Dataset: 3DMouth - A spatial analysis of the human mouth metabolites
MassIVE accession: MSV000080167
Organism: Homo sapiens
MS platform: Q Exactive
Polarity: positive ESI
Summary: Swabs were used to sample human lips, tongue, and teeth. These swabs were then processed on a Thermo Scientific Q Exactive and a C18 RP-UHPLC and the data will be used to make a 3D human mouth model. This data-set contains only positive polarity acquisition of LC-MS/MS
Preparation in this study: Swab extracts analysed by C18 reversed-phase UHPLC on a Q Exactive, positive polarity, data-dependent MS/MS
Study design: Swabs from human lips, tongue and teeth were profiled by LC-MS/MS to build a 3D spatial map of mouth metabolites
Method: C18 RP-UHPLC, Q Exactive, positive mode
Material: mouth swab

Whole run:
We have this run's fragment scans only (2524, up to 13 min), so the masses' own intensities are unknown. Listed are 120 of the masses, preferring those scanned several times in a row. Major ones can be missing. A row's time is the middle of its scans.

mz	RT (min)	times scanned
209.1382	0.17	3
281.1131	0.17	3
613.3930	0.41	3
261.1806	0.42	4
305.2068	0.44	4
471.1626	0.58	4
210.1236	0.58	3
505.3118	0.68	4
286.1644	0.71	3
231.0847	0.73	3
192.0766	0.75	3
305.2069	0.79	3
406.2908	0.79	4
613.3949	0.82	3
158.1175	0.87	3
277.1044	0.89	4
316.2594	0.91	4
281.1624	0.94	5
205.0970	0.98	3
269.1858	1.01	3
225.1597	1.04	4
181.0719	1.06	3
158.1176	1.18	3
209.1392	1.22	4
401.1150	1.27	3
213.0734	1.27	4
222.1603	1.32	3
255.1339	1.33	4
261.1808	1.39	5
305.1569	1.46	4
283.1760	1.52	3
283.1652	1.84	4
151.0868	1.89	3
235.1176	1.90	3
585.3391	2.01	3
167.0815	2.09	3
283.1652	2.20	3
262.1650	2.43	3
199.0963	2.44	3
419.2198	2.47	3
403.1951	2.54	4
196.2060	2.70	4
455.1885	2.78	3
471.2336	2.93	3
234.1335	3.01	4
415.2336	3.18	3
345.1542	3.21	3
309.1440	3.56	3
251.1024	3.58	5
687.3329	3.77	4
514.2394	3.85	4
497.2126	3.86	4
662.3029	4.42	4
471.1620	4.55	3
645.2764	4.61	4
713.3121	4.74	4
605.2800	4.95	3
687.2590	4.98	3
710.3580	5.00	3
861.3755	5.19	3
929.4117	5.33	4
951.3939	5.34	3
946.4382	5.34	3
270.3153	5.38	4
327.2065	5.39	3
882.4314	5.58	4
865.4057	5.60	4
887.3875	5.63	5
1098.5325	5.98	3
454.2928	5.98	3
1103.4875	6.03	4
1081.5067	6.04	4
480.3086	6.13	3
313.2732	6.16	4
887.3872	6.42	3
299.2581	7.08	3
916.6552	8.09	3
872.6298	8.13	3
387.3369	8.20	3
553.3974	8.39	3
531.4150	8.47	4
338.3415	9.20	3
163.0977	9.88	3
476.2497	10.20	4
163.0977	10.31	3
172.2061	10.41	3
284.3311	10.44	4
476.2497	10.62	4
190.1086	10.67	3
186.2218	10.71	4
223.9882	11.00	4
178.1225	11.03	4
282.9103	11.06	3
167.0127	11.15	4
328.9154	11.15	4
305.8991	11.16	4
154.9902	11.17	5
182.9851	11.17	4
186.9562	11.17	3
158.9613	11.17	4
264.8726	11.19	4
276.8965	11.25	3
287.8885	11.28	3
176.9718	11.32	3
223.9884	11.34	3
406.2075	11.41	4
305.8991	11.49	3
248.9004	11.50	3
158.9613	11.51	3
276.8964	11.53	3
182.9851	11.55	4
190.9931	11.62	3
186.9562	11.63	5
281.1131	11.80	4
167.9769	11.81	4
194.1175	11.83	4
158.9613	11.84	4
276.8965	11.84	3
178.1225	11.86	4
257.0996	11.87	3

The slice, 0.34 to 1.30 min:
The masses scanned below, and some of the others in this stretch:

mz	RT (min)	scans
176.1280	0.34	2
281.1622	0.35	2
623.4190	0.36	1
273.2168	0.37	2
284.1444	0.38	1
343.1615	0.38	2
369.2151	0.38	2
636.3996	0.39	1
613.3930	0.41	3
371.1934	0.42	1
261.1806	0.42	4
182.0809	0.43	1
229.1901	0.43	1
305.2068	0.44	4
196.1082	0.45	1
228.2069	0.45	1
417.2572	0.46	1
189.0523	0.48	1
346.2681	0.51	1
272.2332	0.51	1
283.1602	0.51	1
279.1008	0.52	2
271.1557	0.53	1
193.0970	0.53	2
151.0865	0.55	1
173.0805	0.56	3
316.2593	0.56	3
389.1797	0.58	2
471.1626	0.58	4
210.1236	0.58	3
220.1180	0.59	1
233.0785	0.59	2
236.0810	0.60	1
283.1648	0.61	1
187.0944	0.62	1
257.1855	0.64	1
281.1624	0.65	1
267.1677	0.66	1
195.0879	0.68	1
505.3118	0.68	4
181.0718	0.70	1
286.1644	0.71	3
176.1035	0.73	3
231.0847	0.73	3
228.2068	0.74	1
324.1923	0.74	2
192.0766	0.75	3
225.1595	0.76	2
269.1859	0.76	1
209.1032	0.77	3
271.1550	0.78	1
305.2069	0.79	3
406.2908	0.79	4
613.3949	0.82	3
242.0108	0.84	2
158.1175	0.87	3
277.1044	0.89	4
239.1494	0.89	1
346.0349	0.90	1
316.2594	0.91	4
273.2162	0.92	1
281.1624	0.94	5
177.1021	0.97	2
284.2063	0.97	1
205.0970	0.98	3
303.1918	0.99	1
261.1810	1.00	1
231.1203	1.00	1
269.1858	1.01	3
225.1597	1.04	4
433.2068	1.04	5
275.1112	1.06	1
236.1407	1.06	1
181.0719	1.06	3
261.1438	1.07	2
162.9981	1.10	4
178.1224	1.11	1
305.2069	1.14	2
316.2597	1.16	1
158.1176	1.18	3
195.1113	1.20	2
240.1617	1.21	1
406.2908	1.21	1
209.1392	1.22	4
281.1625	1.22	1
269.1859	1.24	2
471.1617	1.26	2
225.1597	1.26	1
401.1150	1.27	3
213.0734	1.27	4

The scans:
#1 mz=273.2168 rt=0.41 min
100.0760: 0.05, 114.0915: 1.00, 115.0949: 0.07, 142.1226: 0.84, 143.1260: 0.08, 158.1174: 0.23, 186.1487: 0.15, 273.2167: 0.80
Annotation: Candidate ion formulas, none certain: C14H29N2O3+, score 0.82. If right, neutral C14H28N2O3, [M+H]+. If C14H29N2O3+: assigned product ions: 186.1487 C10H20NO2+, 158.1174 C8H16NO2+, 142.1226 C8H16NO+, 114.0915 C6H12NO+, 100.0760 C5H10NO+.

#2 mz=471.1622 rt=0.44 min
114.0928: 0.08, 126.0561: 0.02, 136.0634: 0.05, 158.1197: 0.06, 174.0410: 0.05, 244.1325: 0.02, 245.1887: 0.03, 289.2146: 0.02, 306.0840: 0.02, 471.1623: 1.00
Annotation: Small ions: 126.0561 C6H8NO2+.

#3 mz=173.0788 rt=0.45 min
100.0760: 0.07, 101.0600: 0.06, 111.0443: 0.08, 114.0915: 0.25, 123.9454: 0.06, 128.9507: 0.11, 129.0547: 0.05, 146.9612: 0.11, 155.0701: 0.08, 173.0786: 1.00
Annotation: Small ions: 101.0600 C5H9O2+, 100.0760 C5H10NO+.

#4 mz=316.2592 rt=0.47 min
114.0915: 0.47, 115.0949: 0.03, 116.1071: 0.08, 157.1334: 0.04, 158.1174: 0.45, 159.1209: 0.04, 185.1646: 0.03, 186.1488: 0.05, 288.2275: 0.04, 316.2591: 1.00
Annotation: Candidate ion formulas, none certain: C16H34N3O3+, score 0.34.

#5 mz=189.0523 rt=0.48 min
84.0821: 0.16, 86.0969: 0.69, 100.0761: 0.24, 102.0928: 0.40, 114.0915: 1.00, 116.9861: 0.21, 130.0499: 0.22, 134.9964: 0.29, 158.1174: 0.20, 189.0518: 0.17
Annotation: Small ions: 130.0499 C5H8NO3+, 100.0761 C5H10NO+.

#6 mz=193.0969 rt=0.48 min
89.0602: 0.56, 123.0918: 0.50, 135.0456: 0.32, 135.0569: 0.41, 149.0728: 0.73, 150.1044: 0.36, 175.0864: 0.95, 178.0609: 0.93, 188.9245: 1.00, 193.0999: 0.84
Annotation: Mass differences fit H2O to 175.0864. Small ions: 123.0918 C7H11N2+, 89.0602 C4H9O2+. Commonly read as 89.0602 (polyethylene glycol unit), though other structures fit.

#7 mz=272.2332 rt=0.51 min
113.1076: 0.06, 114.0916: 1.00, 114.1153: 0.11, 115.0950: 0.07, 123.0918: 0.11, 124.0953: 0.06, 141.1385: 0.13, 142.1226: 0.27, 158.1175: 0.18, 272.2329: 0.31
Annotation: Small ions: 141.1385 C8H17N2+, 113.1076 C6H13N2+. Candidate ion formulas, none certain: C14H30N3O2+, score 0.27.

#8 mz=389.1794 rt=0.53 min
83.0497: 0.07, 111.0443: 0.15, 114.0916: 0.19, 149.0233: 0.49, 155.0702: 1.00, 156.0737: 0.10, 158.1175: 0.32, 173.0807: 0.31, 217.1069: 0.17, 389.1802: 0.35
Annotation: Tentatively 1,4,7,14,17-pentaoxacyclotricosane-8,13,18,23-tetrone, O=C1CCCCC(=O)OCCOC(=O)CCCCC(=O)OCCOCCO1 (C18H28O9, [M+H]+). Estimated probability 0.63.
Structure candidates for C18H28O9 [M+H]+, most likely first:
1,4,7,14,17-pentaoxacyclotricosane-8,13,18,23-tetrone, O=C1CCCCC(=O)OCCOC(=O)CCCCC(=O)OCCOCCO1 (63%)
something else (37%)
Annotated peaks:
83.0497: C5H7O+
111.0443: C6H7O2+
149.0233: C8H5O3+
173.0807: C8H13O4+
217.1069: C10H17O5+
389.1802: C18H29O9+ precursor

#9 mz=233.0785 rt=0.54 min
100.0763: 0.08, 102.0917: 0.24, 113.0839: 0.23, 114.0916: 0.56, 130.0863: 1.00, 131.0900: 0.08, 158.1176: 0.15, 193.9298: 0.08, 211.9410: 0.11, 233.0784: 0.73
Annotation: Small ions: 102.0917 C5H12NO+, 100.0763 C5H10NO+.

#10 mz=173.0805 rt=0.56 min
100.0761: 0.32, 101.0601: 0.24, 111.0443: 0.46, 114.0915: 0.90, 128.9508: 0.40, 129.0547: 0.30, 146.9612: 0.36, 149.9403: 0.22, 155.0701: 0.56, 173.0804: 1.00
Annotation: Tentative composition C8H13O4+.

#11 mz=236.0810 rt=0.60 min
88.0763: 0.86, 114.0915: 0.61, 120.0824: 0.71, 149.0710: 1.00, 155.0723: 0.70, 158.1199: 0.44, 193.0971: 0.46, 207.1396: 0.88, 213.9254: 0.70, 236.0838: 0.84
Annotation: Small ions: 88.0763 C4H10NO+.

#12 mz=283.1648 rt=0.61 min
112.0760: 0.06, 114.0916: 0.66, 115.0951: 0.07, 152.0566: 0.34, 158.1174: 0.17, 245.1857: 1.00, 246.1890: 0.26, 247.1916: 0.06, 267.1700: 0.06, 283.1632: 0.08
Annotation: Tentative composition C14H23N2O4+. The call may need more than this one scan. Some main peaks are unassigned, so the spectrum may be mixed.

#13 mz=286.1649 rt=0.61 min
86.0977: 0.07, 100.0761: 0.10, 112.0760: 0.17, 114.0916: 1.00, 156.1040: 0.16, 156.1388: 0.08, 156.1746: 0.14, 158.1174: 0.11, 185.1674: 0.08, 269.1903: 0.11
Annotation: Candidate ion formulas, none certain: C14H24NO5+, score 0.62. If C14H24NO5+: assigned ions: 158.1174 C8H16NO2+, 156.1746 C10H22N+, 156.1388 C9H18NO+, 114.0916 C6H12NO+, 112.0760 C6H10NO+, 100.0761 C5H10NO+.

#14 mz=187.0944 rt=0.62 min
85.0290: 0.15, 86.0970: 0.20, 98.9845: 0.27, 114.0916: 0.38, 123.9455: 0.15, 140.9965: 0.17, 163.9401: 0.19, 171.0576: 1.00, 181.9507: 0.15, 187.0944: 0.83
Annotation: Likely inorganic or metal-containing ion. A better scan would help confirm this. Estimated probability 0.78.

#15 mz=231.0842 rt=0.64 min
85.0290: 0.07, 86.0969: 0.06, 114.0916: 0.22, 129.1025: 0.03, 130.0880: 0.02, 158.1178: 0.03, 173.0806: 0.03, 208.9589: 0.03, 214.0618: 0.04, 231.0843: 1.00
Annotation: Likely formula C9H12N4O2 ([M+Na]+, ion C9H12N4NaO2+). A better scan would help confirm this. Estimated probability 0.77.
Annotated peaks:
85.0290: C4H5O2+
114.0916: C6H12NO+
173.0806: C7H10N4Na+ (loss of C2H2O2)
231.0843: C9H12N4NaO2+ precursor

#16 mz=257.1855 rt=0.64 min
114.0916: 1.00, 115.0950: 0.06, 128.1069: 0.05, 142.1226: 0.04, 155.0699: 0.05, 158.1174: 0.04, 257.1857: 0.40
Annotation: Likely formula C13H24N2O3 ([M+H]+, ion C13H25N2O3+). Estimated probability 0.87.
Annotated peaks:
114.0916: C6H12NO+
128.1069: C7H14NO+
142.1226: C8H16NO+
158.1174: C8H16NO2+ (loss of C5H9NO)
257.1857: C13H25N2O3+ precursor

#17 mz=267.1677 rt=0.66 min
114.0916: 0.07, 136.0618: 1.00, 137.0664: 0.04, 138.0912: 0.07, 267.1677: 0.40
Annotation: Likely formula C12H24N2O3 ([M+Na]+, ion C12H24N2NaO3+). This ion alone may not settle the call. Estimated probability 0.72.
Annotated peaks:
114.0916: C6H12NO+
138.0912: C8H12NO+
267.1677: C12H24N2NaO3+ precursor

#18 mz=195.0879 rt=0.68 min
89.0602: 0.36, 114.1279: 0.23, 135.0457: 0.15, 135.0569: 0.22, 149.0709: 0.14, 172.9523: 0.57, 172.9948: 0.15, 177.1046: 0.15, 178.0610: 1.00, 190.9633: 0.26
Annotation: The ion is C8H11N4O2+. Some main peaks are unassigned, so the spectrum may be mixed.

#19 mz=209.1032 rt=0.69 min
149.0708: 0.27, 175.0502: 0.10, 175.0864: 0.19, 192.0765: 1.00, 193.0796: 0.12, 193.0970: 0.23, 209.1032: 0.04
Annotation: Appears at about the same time as scan 15, and together they fit one molecule, C9H12N4O2, as [M+Na]+ there and [M+H]+ here. The ion is then C9H13N4O2+.
Structure candidates for C9H12N4O2 [M+H]+, most likely first:
[3-(carbamoylamino)-4-methylphenyl]urea, Cc1ccc(NC(N)=O)cc1NC(N)=O (41%)
[3-(carbamoylamino)-2-methylphenyl]urea, Cc1c(NC(N)=O)cccc1NC(N)=O (3%)
something else (56%)
Annotated peaks:
149.0708: C8H9N2O+ (loss of CH4N2O)
192.0765: C9H10N3O2+ (loss of NH3)
209.1032: C9H13N4O2+ precursor

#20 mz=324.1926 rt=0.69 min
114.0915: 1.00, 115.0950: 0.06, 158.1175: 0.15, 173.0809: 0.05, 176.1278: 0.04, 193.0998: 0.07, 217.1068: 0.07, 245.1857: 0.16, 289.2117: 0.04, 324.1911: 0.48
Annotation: Likely formula C16H25N3O4 ([M+H]+, ion C16H26N3O4+). Estimated probability 0.87.
Annotated peaks:
114.0915: C6H12NO+
158.1175: C8H16NO2+
173.0809: C8H13O4+
176.1278: C8H18NO3+
324.1911: C16H26N3O4+ precursor

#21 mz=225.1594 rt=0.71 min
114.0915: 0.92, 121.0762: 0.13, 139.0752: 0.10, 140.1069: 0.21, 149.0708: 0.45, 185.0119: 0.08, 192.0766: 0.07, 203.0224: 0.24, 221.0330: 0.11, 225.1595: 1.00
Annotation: Likely formula C12H20N2O2 ([M+H]+, ion C12H21N2O2+). Estimated probability 0.82.
Annotated peaks:
114.0915: C6H12NO+
121.0762: C7H9N2+
139.0752: C8H11O2+ (loss of C4H10N2)
140.1069: C8H14NO+ (loss of C4H7NO)
225.1595: C12H21N2O2+ precursor

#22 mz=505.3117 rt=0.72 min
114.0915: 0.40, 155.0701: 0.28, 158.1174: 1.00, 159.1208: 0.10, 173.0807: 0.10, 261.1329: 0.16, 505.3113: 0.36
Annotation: Tentative composition C24H45N2O9+. Estimated probability 0.50.
Annotated peaks:
114.0915: C6H12NO+
158.1174: C8H16NO2+
173.0807: C8H13O4+
261.1329: C12H21O6+
505.3113: C24H45N2O9+ precursor

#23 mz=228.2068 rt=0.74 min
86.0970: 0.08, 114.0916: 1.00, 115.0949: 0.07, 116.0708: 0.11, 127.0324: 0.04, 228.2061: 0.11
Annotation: Tentative composition C12H26N3O+. Estimated probability 0.68.
Annotated peaks:
86.0970: C5H12N+
114.0916: C6H12NO+
228.2061: C12H26N3O+ precursor

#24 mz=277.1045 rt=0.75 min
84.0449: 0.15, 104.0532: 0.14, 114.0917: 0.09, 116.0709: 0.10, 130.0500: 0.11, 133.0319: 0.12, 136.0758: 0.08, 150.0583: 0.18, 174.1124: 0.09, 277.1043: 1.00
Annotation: Small ions: 130.0500 C5H8NO3+, 116.0709 C5H10NO2+, 114.0917 C6H12NO+, 84.0449 C4H6NO+. Commonly read as 84.0449 (glutamate or glutamine fragment), though other structures fit.

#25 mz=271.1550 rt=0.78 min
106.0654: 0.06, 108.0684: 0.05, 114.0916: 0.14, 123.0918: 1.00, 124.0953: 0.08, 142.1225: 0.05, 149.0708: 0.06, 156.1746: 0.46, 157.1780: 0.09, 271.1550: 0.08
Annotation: Likely formula C15H18N4O ([M+H]+, ion C15H19N4O+). Estimated probability 0.70.
Structure candidates for C15H18N4O [M+H]+, most likely first:
1,3-bis(5-amino-2-methylphenyl)urea, Cc1ccc(N)cc1NC(=O)Nc1cc(N)ccc1C (45%)
1,3-bis(3-amino-4-methylphenyl)urea, Cc1ccc(NC(=O)Nc2ccc(C)c(N)c2)cc1N (5%)
1,3-bis(3-amino-2-methylphenyl)urea, Cc1c(N)cccc1NC(=O)Nc1cccc(N)c1C (3%)
something else (47%)
Annotated peaks:
106.0654: C7H8N+
114.0916: C6H12NO+
123.0918: C7H11N2+
149.0708: C8H9N2O+
271.1550: C15H19N4O+ precursor

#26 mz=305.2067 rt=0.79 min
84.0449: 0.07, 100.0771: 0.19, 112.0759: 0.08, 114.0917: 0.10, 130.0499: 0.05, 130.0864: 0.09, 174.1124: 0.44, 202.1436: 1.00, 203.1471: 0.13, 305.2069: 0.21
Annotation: Small ions: 130.0499 C5H8NO3+, 84.0449 C4H6NO+. Candidate ion formulas, none certain: C14H29N2O5+, score 0.45.

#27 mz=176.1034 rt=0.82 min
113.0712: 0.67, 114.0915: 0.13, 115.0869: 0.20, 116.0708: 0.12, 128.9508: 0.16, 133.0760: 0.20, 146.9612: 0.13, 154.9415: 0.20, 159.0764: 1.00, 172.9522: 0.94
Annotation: Tentatively Citrulline, NC(=O)NCCCC(N)C(=O)O (C6H13N3O3, [M+H]+). Estimated probability 0.65. Class: Carboxylic acids and derivatives.
Structure candidates for C6H13N3O3 [M+H]+, most likely first:
Citrulline, NC(=O)NCCCC(N)C(=O)O (65%)
something else (35%)
Annotated peaks:
113.0712: C5H9N2O+ (loss of CH5NO2)
115.0869: C5H11N2O+ (loss of CH3NO2)
116.0708: C5H10NO2+ (loss of CH4N2O)
159.0764: C6H11N2O3+ (loss of NH3)

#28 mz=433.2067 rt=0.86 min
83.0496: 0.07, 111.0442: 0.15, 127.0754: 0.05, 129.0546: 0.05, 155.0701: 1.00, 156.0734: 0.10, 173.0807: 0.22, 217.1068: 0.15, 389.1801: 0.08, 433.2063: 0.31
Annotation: Tentatively 1,4,7,14,17,20-hexaoxacyclohexacosane-8,13,21,26-tetrone, O=C1CCCCC(=O)OCCOCCOC(=O)CCCCC(=O)OCCOCCO1 (C20H32O10, [M+H]+). Estimated probability 0.67. Class: Carboxylic acids and derivatives.
Structure candidates for C20H32O10 [M+H]+, most likely first:
1,4,7,14,17,20-hexaoxacyclohexacosane-8,13,21,26-tetrone, O=C1CCCCC(=O)OCCOCCOC(=O)CCCCC(=O)OCCOCCO1 (67%)
something else (33%)
Annotated peaks:
83.0496: C5H7O+
111.0442: C6H7O2+
127.0754: C7H11O2+
129.0546: C6H9O3+
173.0807: C8H13O4+
217.1068: C10H17O5+
389.1801: C18H29O9+ (loss of C2H4O)
433.2063: C20H33O10+ precursor

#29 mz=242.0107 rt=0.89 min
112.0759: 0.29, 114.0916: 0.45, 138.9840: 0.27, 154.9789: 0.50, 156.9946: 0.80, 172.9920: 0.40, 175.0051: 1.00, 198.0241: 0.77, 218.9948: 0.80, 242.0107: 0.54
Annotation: Probably not a sample metabolite as such: iron adduct ion, FeC8H12NO4+. Estimated probability 0.91.

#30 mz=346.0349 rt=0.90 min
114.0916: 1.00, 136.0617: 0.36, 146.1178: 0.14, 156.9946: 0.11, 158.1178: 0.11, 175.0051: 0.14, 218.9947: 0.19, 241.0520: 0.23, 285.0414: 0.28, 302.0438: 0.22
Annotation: Probably not a sample metabolite as such: iron adduct ion, FeC12H18O8+. A better scan would help confirm this. Estimated probability 0.78.

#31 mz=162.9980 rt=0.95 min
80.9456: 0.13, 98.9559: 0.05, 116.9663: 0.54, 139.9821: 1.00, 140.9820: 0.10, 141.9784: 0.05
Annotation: Likely inorganic or metal-containing ion. Estimated probability 0.80.

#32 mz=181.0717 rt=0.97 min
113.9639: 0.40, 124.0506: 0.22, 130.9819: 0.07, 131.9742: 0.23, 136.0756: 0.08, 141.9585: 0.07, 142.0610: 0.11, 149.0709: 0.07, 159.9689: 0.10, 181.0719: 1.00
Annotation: The ion is C7H9N4O2+.

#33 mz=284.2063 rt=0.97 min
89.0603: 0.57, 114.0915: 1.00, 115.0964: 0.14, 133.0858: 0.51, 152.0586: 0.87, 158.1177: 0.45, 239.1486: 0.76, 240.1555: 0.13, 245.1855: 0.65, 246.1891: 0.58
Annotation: Tentative composition C12H30NO6+. A better scan would help confirm this.

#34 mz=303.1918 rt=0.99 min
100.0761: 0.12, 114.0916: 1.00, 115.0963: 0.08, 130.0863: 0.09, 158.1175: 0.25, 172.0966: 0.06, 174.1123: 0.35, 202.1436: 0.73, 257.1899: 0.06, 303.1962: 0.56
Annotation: Candidate ion formulas, none certain: C14H27N2O5+, score 0.86. If right, neutral C14H26N2O5, [M+H]+. If C14H27N2O5+: assigned ions: 202.1436 C10H20NO3+, 174.1123 C8H16NO3+, 172.0966 C8H14NO3+, 158.1175 C8H16NO2+, 130.0863 C6H12NO2+, 114.0916 C6H12NO+, 100.0761 C5H10NO+.

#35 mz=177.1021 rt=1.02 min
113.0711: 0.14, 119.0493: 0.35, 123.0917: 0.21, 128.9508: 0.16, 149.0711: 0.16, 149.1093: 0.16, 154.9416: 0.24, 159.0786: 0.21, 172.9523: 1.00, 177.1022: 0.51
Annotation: Likely formula C10H12N2O ([M+H]+, ion C10H13N2O+). Some main peaks are unassigned, so the spectrum may be mixed.

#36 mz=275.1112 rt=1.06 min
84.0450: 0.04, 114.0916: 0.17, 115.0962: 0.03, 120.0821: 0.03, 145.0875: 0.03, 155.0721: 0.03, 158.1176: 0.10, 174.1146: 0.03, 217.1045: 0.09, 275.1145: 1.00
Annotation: Likely inorganic or metal-containing ion. A better scan would help confirm this. Estimated probability 0.78.

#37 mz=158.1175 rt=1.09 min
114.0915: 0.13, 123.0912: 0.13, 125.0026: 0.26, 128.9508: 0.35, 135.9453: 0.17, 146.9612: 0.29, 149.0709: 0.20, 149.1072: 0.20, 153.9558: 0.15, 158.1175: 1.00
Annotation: Tentative composition C8H16NO2+. This ion alone may not settle the call. Some main peaks are unassigned, so the spectrum may be mixed.

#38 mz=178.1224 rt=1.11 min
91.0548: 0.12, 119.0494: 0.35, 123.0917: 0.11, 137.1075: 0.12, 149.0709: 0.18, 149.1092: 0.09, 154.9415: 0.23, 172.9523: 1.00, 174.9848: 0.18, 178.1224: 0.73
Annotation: Tentative composition C11H16NO+. Some main peaks are unassigned, so the spectrum may be mixed.

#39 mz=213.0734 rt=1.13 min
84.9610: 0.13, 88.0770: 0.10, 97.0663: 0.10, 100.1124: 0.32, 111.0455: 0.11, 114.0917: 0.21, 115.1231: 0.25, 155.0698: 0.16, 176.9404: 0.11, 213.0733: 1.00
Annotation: Unknown.

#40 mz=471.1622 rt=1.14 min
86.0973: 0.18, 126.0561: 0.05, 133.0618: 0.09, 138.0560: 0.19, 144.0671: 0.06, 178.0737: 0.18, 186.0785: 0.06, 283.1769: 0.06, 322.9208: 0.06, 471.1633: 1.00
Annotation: Small ions: 138.0560 C7H8NO2+, 126.0561 C6H8NO2+, 86.0973 C5H12N+. Commonly read as 86.0973 (leucine or isoleucine immonium), though other structures fit.

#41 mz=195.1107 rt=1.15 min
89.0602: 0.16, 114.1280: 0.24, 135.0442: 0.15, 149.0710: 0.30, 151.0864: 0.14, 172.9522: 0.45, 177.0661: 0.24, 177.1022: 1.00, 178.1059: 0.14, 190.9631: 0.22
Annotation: Small ions: 114.1280 C7H16N+, 89.0602 C4H9O2+. Commonly read as 89.0602 (polyethylene glycol unit), though other structures fit.

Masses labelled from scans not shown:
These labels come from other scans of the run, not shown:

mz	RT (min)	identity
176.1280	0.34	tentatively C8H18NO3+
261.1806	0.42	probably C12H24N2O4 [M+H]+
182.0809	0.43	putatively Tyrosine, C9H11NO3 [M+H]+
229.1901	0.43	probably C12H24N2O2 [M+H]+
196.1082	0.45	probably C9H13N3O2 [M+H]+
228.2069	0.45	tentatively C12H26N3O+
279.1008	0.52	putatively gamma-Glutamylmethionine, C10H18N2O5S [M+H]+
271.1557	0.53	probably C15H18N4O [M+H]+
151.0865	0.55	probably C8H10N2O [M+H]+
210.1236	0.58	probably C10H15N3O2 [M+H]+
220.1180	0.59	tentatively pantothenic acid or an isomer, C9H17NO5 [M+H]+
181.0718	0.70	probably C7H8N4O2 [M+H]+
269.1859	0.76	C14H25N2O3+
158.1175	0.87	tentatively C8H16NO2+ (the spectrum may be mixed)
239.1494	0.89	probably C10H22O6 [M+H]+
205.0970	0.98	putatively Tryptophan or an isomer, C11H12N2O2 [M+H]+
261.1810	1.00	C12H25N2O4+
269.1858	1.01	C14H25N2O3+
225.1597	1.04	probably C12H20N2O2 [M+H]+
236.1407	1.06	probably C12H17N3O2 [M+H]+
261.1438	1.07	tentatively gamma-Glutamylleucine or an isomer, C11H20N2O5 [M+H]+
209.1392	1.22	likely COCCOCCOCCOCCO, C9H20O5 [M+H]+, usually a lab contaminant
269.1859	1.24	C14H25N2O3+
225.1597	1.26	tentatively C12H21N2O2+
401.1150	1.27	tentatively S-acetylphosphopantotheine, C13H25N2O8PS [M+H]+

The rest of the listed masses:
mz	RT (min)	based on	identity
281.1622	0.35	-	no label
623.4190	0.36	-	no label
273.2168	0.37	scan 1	no label
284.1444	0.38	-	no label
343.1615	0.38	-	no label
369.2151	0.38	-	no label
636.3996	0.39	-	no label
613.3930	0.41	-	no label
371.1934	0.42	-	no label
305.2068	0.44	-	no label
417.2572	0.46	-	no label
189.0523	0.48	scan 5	no label
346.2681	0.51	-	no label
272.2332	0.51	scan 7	no label
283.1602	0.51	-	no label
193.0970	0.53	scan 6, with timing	probably [M+H-NH3]+ of the molecule that gives 210.1236 (C10H15N3O2)
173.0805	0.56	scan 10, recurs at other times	tentatively C8H13O4+ (perhaps background, or a peak's tail)
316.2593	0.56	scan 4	no label
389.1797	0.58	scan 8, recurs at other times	tentatively 1,4,7,14,17-pentaoxacyclotricosane-8,13,18,23-tetrone, C18H28O9 [M+H]+, usually a lab contaminant (perhaps background, or a peak's tail)
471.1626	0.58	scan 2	no label
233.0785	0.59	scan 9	no label
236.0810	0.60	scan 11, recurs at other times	no label (perhaps background, or a peak's tail)
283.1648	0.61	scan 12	tentatively C14H23N2O4+ (the spectrum may be mixed)
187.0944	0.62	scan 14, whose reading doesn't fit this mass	no label
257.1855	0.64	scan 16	probably C13H24N2O3 [M+H]+
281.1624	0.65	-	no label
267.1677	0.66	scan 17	probably C12H24N2O3 [M+Na]+
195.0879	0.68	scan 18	probably C8H11N4O2+ (the spectrum may be mixed)
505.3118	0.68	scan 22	tentatively C24H45N2O9+
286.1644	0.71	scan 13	no label
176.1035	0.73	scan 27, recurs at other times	tentatively Citrulline, C6H13N3O3 [M+H]+ (perhaps background, or a peak's tail)
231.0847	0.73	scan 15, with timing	probably [M+Na]+ of the molecule that gives 209.1032 (C9H12N4O2)
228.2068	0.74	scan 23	tentatively C12H26N3O+
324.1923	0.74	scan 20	probably C16H25N3O4 [M+H]+
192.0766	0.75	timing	probably [M+H-NH3]+ of the molecule that gives 209.1032 (C9H12N4O2)
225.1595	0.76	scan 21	probably C12H20N2O2 [M+H]+
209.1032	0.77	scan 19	probably C9H12N4O2 [M+H]+
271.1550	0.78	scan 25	probably C15H18N4O [M+H]+
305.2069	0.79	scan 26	no label
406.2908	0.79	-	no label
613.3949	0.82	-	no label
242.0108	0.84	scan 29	probably an iron adduct ion
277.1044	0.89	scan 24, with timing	probably [M+K]+ of the molecule that gives 239.1494 (C10H22O6)
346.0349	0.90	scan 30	probably an iron adduct ion
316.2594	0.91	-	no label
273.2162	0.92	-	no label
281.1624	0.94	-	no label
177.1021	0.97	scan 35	probably C10H12N2O [M+H]+ (the spectrum may be mixed)
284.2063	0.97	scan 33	tentatively C12H30NO6+
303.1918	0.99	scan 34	no label
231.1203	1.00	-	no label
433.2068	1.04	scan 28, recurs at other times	tentatively 1,4,7,14,17,20-hexaoxacyclohexacosane-8,13,21,26-tetrone, C20H32O10 [M+H]+, usually a lab contaminant (perhaps background, or a peak's tail)
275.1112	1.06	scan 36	probably an inorganic or metal-containing ion
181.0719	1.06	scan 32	probably C7H9N4O2+
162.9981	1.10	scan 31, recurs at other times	probably an inorganic or metal-containing ion (perhaps background, or a peak's tail)
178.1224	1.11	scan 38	tentatively C11H16NO+ (the spectrum may be mixed)
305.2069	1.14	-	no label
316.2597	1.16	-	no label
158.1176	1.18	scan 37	tentatively C8H16NO2+ (the spectrum may be mixed)
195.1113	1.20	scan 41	no label
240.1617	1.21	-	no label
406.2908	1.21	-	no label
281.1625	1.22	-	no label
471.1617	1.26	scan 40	no label
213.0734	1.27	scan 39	no label

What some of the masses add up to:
- At 0.58 min, 2 masses probably come from one molecule, C10H15N3O2: 210.1236 [M+H]+ and 193.0970 [M+H-NH3]+.
- At 0.77 min, 3 masses probably come from one molecule, C9H12N4O2: 209.1032 [M+H]+, 231.0847 [M+Na]+ and 192.0766 [M+H-NH3]+.
- At 0.89 min, 2 masses probably come from one molecule, C10H22O6: 239.1494 [M+H]+ and 277.1044 [M+K]+.